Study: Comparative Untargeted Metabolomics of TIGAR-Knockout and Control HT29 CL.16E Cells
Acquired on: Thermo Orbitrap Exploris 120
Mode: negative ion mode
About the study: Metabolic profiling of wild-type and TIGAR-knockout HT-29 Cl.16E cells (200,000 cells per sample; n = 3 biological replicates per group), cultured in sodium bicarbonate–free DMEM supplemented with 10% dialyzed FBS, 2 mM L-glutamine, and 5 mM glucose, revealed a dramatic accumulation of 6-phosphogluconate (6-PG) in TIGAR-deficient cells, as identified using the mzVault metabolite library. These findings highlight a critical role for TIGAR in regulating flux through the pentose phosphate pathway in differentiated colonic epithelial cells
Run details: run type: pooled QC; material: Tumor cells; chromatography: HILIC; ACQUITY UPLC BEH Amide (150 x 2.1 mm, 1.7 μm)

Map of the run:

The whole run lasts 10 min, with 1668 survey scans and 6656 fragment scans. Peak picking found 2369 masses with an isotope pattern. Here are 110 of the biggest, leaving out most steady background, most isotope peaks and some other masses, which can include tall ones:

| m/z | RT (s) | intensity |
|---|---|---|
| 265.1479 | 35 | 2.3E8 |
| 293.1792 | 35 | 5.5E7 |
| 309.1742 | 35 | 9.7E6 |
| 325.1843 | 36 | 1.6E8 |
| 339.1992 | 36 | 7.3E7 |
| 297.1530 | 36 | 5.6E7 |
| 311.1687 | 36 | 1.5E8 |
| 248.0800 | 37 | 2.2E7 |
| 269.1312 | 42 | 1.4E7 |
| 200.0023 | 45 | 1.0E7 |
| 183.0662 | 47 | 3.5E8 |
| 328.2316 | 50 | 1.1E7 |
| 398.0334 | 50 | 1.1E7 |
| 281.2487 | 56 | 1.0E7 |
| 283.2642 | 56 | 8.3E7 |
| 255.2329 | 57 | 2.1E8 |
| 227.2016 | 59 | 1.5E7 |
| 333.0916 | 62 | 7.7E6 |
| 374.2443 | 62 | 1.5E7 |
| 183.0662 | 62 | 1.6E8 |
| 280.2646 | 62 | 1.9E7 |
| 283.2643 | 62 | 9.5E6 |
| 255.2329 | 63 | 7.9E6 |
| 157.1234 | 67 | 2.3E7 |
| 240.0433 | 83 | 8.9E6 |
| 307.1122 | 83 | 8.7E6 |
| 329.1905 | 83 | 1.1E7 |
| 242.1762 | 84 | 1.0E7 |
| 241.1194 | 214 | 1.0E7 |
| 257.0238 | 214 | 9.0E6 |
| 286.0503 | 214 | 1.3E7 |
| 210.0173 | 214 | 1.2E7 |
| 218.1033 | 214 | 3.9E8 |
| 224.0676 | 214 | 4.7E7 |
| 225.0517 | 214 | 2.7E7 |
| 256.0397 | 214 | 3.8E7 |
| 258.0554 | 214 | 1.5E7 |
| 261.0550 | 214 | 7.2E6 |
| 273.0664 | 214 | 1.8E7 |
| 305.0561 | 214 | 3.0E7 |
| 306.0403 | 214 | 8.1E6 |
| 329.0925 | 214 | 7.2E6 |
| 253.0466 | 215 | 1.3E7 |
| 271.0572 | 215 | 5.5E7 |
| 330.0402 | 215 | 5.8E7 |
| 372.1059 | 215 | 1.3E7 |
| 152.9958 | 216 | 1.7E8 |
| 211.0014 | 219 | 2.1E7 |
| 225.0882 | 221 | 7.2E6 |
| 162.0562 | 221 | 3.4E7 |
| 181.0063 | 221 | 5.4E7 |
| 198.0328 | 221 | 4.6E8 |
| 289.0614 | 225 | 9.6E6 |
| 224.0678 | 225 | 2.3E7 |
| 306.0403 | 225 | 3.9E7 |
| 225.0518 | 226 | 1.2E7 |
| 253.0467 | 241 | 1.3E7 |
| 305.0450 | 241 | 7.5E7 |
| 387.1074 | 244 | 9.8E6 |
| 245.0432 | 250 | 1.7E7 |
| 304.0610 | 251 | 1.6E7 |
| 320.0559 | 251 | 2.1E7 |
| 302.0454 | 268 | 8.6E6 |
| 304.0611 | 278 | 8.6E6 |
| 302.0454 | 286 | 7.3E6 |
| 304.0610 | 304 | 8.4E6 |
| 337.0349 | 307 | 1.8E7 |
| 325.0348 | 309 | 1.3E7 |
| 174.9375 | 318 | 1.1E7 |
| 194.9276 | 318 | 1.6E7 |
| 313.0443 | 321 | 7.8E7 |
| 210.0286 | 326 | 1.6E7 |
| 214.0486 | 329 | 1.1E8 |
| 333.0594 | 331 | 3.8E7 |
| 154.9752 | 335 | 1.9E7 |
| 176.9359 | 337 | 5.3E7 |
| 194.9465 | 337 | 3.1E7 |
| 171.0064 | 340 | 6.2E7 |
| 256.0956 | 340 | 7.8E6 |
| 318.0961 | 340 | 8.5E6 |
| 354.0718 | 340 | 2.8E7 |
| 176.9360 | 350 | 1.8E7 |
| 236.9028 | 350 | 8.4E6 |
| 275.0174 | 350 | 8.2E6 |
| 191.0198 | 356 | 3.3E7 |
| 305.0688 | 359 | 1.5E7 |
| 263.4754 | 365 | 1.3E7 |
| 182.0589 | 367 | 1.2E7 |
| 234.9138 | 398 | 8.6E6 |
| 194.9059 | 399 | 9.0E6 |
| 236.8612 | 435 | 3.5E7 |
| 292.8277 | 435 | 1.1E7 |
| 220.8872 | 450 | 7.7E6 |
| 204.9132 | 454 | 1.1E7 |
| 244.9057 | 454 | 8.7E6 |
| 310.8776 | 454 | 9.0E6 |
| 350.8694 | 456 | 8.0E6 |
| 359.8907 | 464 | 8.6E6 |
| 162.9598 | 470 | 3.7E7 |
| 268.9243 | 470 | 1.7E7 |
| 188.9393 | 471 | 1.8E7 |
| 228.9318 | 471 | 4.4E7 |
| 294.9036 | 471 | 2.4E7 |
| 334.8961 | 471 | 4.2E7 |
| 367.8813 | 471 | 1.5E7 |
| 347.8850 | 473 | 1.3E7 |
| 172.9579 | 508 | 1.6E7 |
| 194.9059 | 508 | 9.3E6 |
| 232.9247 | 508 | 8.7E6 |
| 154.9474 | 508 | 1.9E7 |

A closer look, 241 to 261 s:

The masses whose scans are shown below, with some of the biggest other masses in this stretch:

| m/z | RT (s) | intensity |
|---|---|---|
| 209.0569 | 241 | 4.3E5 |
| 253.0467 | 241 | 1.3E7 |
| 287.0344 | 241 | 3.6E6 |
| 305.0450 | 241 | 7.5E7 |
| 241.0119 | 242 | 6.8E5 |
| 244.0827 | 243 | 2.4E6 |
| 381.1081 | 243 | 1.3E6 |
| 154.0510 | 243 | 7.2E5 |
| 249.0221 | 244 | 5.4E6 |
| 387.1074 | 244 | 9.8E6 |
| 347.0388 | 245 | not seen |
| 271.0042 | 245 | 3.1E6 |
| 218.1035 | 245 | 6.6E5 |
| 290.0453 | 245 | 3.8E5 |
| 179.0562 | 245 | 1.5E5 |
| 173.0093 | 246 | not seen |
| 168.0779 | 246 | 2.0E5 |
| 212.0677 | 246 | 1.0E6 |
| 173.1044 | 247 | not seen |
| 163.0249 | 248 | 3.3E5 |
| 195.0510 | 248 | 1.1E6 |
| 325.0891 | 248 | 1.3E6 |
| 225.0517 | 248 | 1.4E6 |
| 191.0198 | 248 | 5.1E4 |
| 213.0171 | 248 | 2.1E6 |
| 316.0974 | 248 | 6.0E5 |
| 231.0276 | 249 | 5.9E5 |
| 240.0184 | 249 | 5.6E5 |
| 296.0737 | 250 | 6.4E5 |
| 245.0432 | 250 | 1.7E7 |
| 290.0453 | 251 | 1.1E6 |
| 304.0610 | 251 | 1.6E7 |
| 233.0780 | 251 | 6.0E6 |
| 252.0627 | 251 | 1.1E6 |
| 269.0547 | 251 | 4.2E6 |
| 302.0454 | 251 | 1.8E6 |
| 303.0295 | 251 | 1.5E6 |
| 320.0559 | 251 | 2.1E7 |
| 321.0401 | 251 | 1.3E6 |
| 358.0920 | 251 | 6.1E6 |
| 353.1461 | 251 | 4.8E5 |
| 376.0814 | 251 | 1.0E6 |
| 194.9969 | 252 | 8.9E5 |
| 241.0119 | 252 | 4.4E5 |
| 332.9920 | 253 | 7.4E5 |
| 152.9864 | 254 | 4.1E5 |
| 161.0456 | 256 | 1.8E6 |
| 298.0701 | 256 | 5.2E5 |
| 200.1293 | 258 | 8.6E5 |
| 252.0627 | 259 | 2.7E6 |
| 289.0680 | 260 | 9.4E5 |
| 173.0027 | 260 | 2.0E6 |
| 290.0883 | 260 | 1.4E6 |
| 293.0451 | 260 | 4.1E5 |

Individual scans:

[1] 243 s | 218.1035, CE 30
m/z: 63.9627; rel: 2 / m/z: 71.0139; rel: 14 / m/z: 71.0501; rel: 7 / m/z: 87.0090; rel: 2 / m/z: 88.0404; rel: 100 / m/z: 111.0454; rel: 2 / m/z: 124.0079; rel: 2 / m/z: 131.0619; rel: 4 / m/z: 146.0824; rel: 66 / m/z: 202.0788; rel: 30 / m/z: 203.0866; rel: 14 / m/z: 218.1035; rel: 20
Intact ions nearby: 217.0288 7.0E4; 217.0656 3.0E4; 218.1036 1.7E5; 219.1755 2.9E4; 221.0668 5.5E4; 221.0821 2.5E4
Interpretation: C9H17NO5, seen as [M-H]-; assigned to pantothenic acid, CC(C)(CO)C(O)C(=O)NCCC(=O)O. (p = 0.94). Class: Organooxygen compounds.
Peak assignments:
  218.1035 C9H16NO5- precursor
  146.0824 C6H12NO3-
  88.0404 C3H6NO2-
  71.0501 C4H7O-
  71.0139 C3H3O2-
Structure candidates for C9H17NO5 [M-H]-, most likely first:
  pantothenic acid, CC(C)(CO)C(O)C(=O)NCCC(=O)O, p=0.94
  not listed, p=0.06

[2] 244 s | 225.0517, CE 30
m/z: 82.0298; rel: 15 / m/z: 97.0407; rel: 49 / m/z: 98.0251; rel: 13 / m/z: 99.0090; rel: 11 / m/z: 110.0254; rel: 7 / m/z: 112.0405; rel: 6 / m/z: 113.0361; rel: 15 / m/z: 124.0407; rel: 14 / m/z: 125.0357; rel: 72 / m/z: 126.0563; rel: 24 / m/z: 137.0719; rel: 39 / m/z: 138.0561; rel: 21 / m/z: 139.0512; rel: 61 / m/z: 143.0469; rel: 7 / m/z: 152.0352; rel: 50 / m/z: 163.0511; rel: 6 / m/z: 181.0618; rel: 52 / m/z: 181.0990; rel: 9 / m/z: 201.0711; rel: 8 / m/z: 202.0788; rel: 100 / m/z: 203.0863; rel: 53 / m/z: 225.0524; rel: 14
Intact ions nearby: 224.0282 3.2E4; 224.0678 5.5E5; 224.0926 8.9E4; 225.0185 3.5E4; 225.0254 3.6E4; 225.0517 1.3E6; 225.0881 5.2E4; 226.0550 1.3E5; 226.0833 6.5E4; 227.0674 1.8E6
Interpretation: Ion formula probably C9H9N2O5-. (p = 0.84).
Peak assignments:
  225.0524 C9H9N2O5- precursor
  181.0618 C8H9N2O3-
  163.0511 C8H7N2O2-
  152.0352 C7H6NO3-
  143.0469 C5H7N2O3-
  139.0512 C6H7N2O2-
  138.0561 C7H8NO2-
  137.0719 C7H9N2O-
  126.0563 C6H8NO2-
  125.0357 C5H5N2O2-
  124.0407 C6H6NO2-
  113.0361 C4H5N2O2-
  112.0405 C5H6NO2-
  110.0254 C5H4NO2-
  99.0090 C4H3O3-
  98.0251 C4H4NO2-
  97.0407 C4H5N2O-
  82.0298 C4H4NO-

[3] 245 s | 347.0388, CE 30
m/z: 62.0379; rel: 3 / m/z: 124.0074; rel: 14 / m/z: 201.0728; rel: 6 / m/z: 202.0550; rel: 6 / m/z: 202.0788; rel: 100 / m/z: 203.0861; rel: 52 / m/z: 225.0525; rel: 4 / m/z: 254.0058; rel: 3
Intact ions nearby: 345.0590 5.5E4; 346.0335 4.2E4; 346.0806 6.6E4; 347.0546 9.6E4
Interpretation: Candidate ion formulas, none certain: C20H11O4S- 0.12.

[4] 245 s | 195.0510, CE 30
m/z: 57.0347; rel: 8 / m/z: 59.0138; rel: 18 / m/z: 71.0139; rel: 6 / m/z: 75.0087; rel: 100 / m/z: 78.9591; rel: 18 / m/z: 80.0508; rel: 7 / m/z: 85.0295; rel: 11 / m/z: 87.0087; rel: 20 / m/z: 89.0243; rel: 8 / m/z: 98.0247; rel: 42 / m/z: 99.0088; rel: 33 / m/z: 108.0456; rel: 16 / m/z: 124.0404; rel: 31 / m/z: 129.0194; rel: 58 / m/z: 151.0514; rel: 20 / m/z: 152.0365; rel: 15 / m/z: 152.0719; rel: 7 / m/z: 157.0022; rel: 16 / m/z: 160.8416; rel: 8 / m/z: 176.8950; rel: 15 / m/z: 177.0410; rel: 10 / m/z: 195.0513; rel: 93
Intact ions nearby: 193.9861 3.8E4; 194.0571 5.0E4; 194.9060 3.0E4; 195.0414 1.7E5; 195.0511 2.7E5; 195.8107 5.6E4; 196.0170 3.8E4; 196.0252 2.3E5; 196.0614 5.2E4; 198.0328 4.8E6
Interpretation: Tentatively Gluconic acid, O=C(O)C(O)C(O)C(O)C(O)CO or a related isomer (C6H12O7, [M-H]-). (p = 0.67).
Peak assignments:
  195.0513 C6H11O7- precursor
  177.0410 C6H9O6-
  129.0194 C5H5O4-
  99.0088 C4H3O3-
  89.0243 C3H5O3-
  87.0087 C3H3O3-
  85.0295 C4H5O2-
  75.0087 C2H3O3-
  71.0139 C3H3O2-
  59.0138 C2H3O2-
  57.0347 C3H5O-
Structure candidates for C6H12O7 [M-H]-, most likely first:
  Gluconic acid, O=C(O)C(O)C(O)C(O)C(O)CO, p=0.36
  not listed, p=0.64

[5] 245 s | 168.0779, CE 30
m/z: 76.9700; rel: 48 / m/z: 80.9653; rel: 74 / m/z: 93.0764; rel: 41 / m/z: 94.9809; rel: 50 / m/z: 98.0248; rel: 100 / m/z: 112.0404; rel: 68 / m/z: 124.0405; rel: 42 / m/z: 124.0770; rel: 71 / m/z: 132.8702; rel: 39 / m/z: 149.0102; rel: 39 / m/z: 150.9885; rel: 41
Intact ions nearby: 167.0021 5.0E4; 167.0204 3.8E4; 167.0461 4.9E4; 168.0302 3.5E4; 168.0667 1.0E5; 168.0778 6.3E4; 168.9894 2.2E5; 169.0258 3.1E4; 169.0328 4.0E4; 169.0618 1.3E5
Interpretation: Ion C7H10N3O2-, likely [M-H]- of C7H11N3O2; structure open. The spectrum may be mixed.

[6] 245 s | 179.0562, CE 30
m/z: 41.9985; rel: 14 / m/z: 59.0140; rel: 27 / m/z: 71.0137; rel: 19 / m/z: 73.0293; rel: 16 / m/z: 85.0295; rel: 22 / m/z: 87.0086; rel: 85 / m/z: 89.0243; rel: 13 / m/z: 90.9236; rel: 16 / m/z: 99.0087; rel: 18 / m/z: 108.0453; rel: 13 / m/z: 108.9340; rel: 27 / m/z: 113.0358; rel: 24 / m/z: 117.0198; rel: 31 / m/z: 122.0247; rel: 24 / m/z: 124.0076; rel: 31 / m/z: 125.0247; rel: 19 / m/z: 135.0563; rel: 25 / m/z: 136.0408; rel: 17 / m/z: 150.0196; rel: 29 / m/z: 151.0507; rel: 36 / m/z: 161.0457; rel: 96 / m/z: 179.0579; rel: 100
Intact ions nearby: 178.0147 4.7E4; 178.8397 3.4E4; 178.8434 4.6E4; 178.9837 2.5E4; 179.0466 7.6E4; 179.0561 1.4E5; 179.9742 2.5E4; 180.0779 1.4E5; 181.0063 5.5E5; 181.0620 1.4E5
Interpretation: The ion is C6H11O6-. (p = 1.00).
Peak assignments:
  179.0579 C6H11O6- precursor
  161.0457 C6H9O5-
  125.0247 C6H5O3-
  117.0198 C4H5O4-
  99.0087 C4H3O3-
  89.0243 C3H5O3-
  87.0086 C3H3O3-
  85.0295 C4H5O2-
  73.0293 C3H5O2-
  71.0137 C3H3O2-
  59.0140 C2H3O2-
Structure candidates for C6H12O6 [M-H]-, most likely first:
  myo-Inositol, OC1C(O)C(O)C(O)C(O)C1O, p=0.25
  2-methylcyclopentane-1,1,2,3,4,5-hexol, CC1(O)C(O)C(O)C(O)C1(O)O, p=0.05
  not listed, p=0.70

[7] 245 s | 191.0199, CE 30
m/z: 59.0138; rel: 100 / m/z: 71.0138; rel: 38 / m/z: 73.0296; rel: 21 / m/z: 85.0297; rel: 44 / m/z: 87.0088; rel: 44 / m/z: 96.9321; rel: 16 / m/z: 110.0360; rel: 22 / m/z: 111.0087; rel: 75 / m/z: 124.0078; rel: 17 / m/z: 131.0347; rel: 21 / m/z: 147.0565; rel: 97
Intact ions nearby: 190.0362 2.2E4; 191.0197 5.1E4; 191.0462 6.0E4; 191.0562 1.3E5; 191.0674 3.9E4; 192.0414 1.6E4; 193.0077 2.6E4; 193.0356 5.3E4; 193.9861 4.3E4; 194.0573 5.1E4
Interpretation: Tentatively Citric acid, O=C(O)CC(O)(CC(=O)O)C(=O)O (C6H8O7, [M-H]-). (p = 0.62) The spectrum may be mixed.
Peak assignments:
  111.0087 C5H3O3-
  87.0088 C3H3O3-
  85.0297 C4H5O2-
  73.0296 C3H5O2-
  71.0138 C3H3O2-
  59.0138 C2H3O2-
Structure candidates for C6H8O7 [M-H]-, most likely first:
  Citric acid, O=C(O)CC(O)(CC(=O)O)C(=O)O, p=0.62
  3,5,6-trihydroxy-4-oxooxane-2-carboxylic acid, O=C1C(O)C(O)OC(C(=O)O)C1O, p=0.05
  Isocitric acid, O=C(O)CC(C(=O)O)C(O)C(=O)O, p=0.04
  Glucaro-1,4-lactone, O=C1OC(C(O)C(=O)O)C(O)C1O, p=0.04
  not listed, p=0.25

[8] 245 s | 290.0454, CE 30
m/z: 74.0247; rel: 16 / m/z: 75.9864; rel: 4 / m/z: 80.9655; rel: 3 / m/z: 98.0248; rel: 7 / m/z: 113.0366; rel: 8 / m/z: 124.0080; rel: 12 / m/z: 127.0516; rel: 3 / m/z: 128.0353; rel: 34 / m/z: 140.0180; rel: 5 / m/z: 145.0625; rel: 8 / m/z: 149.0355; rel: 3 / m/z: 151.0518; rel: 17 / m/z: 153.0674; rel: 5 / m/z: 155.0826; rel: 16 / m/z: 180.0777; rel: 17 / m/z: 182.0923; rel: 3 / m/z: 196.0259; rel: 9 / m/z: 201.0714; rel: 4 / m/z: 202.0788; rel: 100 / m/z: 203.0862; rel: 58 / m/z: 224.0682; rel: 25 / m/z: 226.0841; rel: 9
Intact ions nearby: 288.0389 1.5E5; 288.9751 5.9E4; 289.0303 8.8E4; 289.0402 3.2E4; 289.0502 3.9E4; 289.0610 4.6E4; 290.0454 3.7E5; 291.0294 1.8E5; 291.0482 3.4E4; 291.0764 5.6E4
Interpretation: By mass alone: 155.0826 C7H11N2O2-, 128.0353 C5H6NO3-, 98.0248 C4H4NO2-, 74.0247 C2H4NO2-.

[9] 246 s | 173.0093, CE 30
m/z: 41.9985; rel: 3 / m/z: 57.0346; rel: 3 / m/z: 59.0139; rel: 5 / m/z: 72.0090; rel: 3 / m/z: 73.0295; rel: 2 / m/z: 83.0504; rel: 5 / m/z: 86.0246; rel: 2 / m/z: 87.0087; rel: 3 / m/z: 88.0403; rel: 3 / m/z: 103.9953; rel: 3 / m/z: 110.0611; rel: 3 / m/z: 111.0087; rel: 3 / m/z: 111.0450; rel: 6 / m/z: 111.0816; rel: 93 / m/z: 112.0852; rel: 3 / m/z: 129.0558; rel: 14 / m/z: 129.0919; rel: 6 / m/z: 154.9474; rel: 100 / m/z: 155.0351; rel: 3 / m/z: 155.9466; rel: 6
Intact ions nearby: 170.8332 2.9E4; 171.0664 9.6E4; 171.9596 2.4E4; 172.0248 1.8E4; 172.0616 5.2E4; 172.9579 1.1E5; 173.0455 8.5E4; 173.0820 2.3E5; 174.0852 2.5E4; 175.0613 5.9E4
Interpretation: Ion C6H5O6-, likely [M-H]- of C6H6O6; structure open. Some main peaks are unassigned, so the spectrum may be mixed.

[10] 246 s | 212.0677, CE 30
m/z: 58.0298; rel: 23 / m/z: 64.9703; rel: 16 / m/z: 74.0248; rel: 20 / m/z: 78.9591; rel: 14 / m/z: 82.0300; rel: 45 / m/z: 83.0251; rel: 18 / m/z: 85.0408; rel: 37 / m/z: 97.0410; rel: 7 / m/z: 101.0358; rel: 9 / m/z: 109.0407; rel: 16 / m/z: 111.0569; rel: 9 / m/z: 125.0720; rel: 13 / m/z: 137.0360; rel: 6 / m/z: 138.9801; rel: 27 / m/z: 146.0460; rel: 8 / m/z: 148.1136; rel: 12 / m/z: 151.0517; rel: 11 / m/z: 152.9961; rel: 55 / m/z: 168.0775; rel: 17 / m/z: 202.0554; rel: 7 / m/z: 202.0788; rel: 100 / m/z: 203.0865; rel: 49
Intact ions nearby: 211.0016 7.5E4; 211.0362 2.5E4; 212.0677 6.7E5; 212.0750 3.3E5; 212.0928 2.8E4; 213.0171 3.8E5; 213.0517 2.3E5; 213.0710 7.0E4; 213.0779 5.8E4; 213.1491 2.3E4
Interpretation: Precursor loses CO2 to 168.0775, C5H7NO3 to 83.0251. By mass alone: 168.0775 C7H10N3O2-, 125.0720 C6H9N2O-, 109.0407 C5H5N2O-, 101.0358 C3H5N2O2-, 97.0410 C4H5N2O-, 85.0408 C3H5N2O-, 83.0251 C3H3N2O-, 82.0300 C4H4NO-, 74.0248 C2H4NO2-, 58.0298 C2H4NO-.

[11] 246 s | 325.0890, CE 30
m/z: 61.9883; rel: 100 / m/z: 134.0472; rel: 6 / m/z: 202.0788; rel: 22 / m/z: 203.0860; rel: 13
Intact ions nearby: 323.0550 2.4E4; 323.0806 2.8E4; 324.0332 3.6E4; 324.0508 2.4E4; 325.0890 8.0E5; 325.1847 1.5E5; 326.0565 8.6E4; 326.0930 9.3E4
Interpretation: By mass alone: 134.0472 C5H4N5-. Candidate ion formulas, none certain: C10H17N2O10- 0.35.

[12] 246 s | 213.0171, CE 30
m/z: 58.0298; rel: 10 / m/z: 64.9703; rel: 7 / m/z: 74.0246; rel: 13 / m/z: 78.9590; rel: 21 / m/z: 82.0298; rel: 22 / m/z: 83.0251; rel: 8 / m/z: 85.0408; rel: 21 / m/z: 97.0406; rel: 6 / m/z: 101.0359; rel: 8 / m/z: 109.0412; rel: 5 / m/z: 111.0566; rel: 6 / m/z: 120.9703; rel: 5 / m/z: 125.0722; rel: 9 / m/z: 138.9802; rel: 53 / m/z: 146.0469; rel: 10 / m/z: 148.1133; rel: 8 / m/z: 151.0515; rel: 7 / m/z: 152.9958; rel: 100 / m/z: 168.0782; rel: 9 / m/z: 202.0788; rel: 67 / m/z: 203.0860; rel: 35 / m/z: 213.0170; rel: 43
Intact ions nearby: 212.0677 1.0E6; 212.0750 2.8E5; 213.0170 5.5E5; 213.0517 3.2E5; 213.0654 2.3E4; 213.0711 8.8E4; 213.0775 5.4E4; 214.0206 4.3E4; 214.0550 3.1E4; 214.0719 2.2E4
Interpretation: The ion is C5H10O7P-.

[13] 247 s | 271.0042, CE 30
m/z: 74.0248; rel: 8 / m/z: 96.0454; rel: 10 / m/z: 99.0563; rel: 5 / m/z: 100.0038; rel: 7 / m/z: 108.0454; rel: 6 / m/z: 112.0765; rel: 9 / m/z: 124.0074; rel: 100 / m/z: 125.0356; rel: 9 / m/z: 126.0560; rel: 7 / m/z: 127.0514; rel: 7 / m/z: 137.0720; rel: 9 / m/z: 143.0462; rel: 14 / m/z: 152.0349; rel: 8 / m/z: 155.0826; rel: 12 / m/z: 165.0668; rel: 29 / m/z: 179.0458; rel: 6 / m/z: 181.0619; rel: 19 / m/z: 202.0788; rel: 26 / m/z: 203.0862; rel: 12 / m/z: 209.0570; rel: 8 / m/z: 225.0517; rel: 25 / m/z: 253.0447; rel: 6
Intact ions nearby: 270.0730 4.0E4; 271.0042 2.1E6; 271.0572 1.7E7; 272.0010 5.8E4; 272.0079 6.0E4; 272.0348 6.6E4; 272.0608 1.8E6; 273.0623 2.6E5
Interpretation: The ion is C4H12N2NaO6S2-. Another ion of the same compound would help confirm this. Some main peaks are unassigned, so the spectrum may be mixed. The spectrum may be mixed.

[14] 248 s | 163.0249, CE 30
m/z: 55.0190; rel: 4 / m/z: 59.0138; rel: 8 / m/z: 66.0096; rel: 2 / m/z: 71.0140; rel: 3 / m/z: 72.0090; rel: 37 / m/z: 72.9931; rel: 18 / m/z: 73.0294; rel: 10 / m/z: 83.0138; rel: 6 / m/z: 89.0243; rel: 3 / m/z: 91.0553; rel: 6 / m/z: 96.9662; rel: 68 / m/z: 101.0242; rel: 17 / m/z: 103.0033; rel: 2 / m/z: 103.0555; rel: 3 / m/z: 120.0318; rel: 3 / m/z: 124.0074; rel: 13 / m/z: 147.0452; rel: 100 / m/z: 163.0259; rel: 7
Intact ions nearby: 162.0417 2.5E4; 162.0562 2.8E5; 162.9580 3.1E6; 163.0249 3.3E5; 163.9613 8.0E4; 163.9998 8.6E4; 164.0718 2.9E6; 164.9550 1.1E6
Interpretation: Ion C5H7O6-, likely [M-H]- of C5H8O6; structure open. The spectrum may be mixed.

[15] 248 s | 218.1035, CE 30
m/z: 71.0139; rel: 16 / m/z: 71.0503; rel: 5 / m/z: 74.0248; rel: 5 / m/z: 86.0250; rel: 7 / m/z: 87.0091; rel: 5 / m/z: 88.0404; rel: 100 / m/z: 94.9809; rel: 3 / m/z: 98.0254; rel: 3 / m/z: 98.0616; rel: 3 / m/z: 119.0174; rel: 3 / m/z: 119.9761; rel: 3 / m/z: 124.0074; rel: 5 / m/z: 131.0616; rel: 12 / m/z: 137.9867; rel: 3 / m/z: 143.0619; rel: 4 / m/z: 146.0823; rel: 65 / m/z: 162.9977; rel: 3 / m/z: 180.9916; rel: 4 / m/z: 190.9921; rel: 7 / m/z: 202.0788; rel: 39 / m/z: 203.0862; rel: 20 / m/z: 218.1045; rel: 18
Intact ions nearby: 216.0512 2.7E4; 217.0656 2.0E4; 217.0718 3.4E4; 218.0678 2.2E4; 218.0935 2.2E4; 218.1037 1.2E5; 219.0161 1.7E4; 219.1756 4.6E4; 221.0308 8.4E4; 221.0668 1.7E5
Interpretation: Ion C9H16NO5-, likely [M-H]- of C9H17NO5; structure open. (p = 0.98).
Peak assignments:
  218.1045 C9H16NO5- precursor
  146.0823 C6H12NO3-
  88.0404 C3H6NO2-
  87.0091 C3H3O3-
  86.0250 C3H4NO2-
  74.0248 C2H4NO2-
  71.0503 C4H7O-
  71.0139 C3H3O2-
Structure candidates for C9H17NO5 [M-H]-, most likely first:
  pantothenic acid, CC(C)(CO)C(O)C(=O)NCCC(=O)O, p=0.16
  not listed, p=0.84

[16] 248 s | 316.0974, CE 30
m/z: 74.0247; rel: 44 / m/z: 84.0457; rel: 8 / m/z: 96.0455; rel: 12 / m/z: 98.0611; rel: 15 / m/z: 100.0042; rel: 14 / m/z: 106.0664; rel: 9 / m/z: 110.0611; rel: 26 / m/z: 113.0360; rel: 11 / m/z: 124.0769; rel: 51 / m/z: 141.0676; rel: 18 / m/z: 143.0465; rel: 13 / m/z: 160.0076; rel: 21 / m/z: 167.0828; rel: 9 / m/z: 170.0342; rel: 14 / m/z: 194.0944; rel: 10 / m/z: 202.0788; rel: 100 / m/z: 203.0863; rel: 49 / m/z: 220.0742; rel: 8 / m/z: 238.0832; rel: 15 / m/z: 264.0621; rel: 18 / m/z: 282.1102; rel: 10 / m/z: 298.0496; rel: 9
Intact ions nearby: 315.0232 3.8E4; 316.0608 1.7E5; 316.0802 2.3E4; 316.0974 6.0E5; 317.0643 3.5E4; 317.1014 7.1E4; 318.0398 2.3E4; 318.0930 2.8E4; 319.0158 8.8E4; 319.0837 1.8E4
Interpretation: Ion formula probably C12H18N3O5S-. (p = 0.63).
Peak assignments:
  282.1102 C12H16N3O5-
  238.0832 C10H12N3O4-
  170.0342 C6H6N2O4-•
  167.0828 C8H11N2O2-
  160.0076 C5H6NO3S-
  143.0465 C5H7N2O3-
  141.0676 C6H9N2O2-
  124.0769 C7H10NO-
  113.0360 C4H5N2O2-
  110.0611 C6H8NO-
  106.0664 C7H8N-
  100.0042 C3H2NO3-
  98.0611 C5H8NO-
  96.0455 C5H6NO-
  84.0457 C4H6NO-
  74.0247 C2H4NO2-

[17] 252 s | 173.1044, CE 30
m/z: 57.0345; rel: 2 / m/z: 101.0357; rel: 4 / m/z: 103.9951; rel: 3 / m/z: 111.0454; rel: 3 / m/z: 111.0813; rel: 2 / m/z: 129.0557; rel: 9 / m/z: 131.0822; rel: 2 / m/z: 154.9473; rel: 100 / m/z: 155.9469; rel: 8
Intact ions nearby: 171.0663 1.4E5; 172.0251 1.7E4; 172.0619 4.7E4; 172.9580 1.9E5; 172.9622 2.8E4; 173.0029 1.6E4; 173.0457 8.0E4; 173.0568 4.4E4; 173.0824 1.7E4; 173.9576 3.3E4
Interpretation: Ion C6H13N4O2-, likely [M-H]- of C6H14N4O2; structure open. Some main peaks are unassigned, so the spectrum may be mixed.

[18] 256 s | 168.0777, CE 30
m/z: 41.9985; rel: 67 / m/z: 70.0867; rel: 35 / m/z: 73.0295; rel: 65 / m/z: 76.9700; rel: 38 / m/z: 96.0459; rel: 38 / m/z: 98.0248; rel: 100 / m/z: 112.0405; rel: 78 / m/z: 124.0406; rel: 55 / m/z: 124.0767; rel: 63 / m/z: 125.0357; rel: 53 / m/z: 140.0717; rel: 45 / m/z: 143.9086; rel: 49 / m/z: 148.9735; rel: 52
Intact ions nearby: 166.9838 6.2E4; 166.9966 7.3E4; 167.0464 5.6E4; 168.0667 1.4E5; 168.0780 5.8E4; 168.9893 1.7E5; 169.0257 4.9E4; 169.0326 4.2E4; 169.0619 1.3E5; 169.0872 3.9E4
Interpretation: Ion C7H10N3O2-, likely [M-H]- of C7H11N3O2; structure open. (p = 0.84) The spectrum may be mixed.
Peak assignments:
  125.0357 C5H5N2O2-
  124.0406 C6H6NO2-
  112.0405 C5H6NO2-
  98.0248 C4H4NO2-
  96.0459 C5H6NO-
  73.0295 C3H5O2-
  41.9985 CNO-

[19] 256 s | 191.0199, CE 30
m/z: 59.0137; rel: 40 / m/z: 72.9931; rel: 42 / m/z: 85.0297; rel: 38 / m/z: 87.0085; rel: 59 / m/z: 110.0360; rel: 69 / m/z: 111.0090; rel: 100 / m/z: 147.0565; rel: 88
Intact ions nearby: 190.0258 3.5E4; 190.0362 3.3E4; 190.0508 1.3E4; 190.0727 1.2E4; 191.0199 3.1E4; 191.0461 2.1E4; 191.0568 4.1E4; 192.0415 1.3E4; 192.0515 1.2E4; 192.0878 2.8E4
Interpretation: Ion C6H7O7-, likely [M-H]- of C6H8O7; structure open. (p = 0.94). Class: Carboxylic acids and derivatives.
Peak assignments:
  111.0090 C5H3O3-
  87.0085 C3H3O3-
  85.0297 C4H5O2-
  72.9931 C2HO3-
  59.0137 C2H3O2-

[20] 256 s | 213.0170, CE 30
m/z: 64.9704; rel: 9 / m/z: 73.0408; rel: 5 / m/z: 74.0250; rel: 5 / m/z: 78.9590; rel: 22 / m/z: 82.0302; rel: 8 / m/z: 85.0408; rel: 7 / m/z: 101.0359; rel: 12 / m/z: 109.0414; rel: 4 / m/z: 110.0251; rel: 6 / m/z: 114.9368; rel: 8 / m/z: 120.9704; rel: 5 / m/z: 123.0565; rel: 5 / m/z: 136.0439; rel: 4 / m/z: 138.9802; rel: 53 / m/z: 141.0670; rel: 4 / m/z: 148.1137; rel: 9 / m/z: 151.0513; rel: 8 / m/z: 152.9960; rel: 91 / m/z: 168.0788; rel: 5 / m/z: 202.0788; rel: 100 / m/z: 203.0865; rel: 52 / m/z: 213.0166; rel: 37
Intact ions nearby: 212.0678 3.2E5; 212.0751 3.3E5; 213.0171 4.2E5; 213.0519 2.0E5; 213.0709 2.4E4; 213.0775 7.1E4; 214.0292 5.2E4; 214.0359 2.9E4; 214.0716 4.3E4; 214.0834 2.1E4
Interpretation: The ion is C5H10O7P-. (p = 0.99).
Peak assignments:
  213.0166 C5H10O7P- precursor
  152.9960 C3H6O5P-
  138.9802 C2H4O5P-
  120.9704 C2H2O4P-
  78.9590 O3P-

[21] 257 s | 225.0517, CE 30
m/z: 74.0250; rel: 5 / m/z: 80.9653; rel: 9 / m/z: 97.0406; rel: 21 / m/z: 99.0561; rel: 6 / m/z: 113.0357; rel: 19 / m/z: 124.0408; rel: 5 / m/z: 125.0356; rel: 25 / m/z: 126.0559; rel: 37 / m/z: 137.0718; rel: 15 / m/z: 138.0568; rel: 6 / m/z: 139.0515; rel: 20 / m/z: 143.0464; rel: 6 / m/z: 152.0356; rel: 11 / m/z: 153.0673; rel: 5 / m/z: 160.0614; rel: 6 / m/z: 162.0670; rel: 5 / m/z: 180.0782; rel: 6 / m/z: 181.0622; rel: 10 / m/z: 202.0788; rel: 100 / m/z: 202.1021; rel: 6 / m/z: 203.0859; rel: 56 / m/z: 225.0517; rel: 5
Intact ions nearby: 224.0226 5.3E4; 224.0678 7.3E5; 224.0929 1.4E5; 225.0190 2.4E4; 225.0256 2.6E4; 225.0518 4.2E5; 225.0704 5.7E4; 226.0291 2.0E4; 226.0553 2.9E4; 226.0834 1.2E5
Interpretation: Ion formula probably C9H9N2O5-. (p = 0.84).
Peak assignments:
  225.0517 C9H9N2O5- precursor
  181.0622 C8H9N2O3-
  153.0673 C7H9N2O2-
  152.0356 C7H6NO3-
  143.0464 C5H7N2O3-
  139.0515 C6H7N2O2-
  138.0568 C7H8NO2-
  137.0718 C7H9N2O-
  126.0559 C6H8NO2-
  125.0356 C5H5N2O2-
  124.0408 C6H6NO2-
  113.0357 C4H5N2O2-
  97.0406 C4H5N2O-
  74.0250 C2H4NO2-

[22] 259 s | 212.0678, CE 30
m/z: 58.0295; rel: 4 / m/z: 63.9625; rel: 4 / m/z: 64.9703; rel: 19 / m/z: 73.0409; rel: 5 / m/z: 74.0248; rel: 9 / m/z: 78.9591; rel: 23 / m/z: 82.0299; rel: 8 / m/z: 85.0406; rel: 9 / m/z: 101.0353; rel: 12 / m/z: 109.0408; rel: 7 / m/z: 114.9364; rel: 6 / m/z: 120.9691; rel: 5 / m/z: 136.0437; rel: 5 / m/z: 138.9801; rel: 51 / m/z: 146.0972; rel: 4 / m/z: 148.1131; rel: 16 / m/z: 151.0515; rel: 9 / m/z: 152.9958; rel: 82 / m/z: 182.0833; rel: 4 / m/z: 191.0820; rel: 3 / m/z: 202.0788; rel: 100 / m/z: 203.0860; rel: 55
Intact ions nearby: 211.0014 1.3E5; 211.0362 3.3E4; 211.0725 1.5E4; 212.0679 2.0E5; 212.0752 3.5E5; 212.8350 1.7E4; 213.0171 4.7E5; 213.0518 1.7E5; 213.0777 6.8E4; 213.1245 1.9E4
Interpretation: By mass alone: 109.0408 C5H5N2O-, 101.0353 C3H5N2O2-, 85.0406 C3H5N2O-, 82.0299 C4H4NO-, 74.0248 C2H4NO2-, 73.0409 C2H5N2O-. The spectrum may be mixed.

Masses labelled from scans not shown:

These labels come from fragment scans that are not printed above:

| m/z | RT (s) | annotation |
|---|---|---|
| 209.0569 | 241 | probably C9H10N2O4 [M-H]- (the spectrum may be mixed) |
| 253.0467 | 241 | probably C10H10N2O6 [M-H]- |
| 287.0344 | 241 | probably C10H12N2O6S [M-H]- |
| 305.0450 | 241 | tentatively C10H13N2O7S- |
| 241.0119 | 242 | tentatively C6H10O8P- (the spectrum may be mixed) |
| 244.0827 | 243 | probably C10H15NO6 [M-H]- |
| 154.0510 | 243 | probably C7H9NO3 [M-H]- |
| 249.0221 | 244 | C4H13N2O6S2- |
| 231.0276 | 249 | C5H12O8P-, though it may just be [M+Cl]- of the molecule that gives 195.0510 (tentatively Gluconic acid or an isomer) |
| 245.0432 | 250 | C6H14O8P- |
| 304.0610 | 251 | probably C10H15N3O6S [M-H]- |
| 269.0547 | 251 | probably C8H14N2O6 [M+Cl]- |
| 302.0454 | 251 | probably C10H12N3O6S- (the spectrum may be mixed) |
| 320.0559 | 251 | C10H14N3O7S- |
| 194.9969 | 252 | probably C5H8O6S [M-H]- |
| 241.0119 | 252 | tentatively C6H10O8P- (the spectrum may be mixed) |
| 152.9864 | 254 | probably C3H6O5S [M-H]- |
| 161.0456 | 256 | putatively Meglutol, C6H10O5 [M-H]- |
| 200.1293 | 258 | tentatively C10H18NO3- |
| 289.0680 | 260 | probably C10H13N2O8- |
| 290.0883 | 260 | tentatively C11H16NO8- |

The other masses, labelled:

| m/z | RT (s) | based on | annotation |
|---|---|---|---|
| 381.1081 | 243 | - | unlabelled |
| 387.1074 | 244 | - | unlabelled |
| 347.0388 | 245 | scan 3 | unlabelled |
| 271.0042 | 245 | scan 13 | probably C4H12N2NaO6S2- (the spectrum may be mixed) |
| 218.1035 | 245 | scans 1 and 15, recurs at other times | pantothenic acid, C9H17NO5 [M-H]- (perhaps background, or a peak's tail) |
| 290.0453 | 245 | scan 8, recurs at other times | unlabelled (perhaps background, or a peak's tail) |
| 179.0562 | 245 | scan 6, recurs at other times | C6H11O6- (perhaps background, or a peak's tail) |
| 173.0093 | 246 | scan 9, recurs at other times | probably C6H6O6 [M-H]- (the spectrum may be mixed) (not in the survey scan, so doubtful) (perhaps background, or a peak's tail) |
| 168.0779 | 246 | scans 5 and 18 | probably C7H11N3O2 [M-H]- (the spectrum may be mixed) |
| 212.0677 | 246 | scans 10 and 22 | unlabelled |
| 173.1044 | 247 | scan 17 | probably C6H14N4O2 [M-H]- (the spectrum may be mixed) (not in the survey scan, so doubtful) |
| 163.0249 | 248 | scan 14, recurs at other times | probably C5H8O6 [M-H]- (the spectrum may be mixed) (perhaps background, or a peak's tail) |
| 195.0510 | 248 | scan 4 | tentatively Gluconic acid or an isomer, C6H12O7 [M-H]- |
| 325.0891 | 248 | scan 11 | unlabelled |
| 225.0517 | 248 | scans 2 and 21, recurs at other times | tentatively C9H9N2O5- (perhaps background, or a peak's tail) |
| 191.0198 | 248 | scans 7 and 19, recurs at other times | tentatively Citric acid, C6H8O7 [M-H]- (the spectrum may be mixed) (perhaps background, or a peak's tail) |
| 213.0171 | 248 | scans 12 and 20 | probably C5H10O7P- |
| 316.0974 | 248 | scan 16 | tentatively C12H18N3O5S- |
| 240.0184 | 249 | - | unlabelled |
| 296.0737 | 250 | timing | probably [M+NO3]- of the molecule that gives 269.0547 (C8H14N2O6) |
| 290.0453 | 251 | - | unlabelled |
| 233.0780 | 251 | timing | probably [M-H]- of the molecule that gives 269.0547 (C8H14N2O6) |
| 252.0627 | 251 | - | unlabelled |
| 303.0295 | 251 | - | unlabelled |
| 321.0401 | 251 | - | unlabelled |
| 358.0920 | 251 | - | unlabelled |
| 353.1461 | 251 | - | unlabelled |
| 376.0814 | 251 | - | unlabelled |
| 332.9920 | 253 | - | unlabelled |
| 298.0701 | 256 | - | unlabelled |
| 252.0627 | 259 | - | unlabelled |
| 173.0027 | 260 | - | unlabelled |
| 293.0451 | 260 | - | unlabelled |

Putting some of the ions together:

- At 251 s, 3 masses probably come from one molecule, C8H14N2O6: 269.0547 [M+Cl]-, 233.0780 [M-H]- and 296.0737 [M+NO3]-.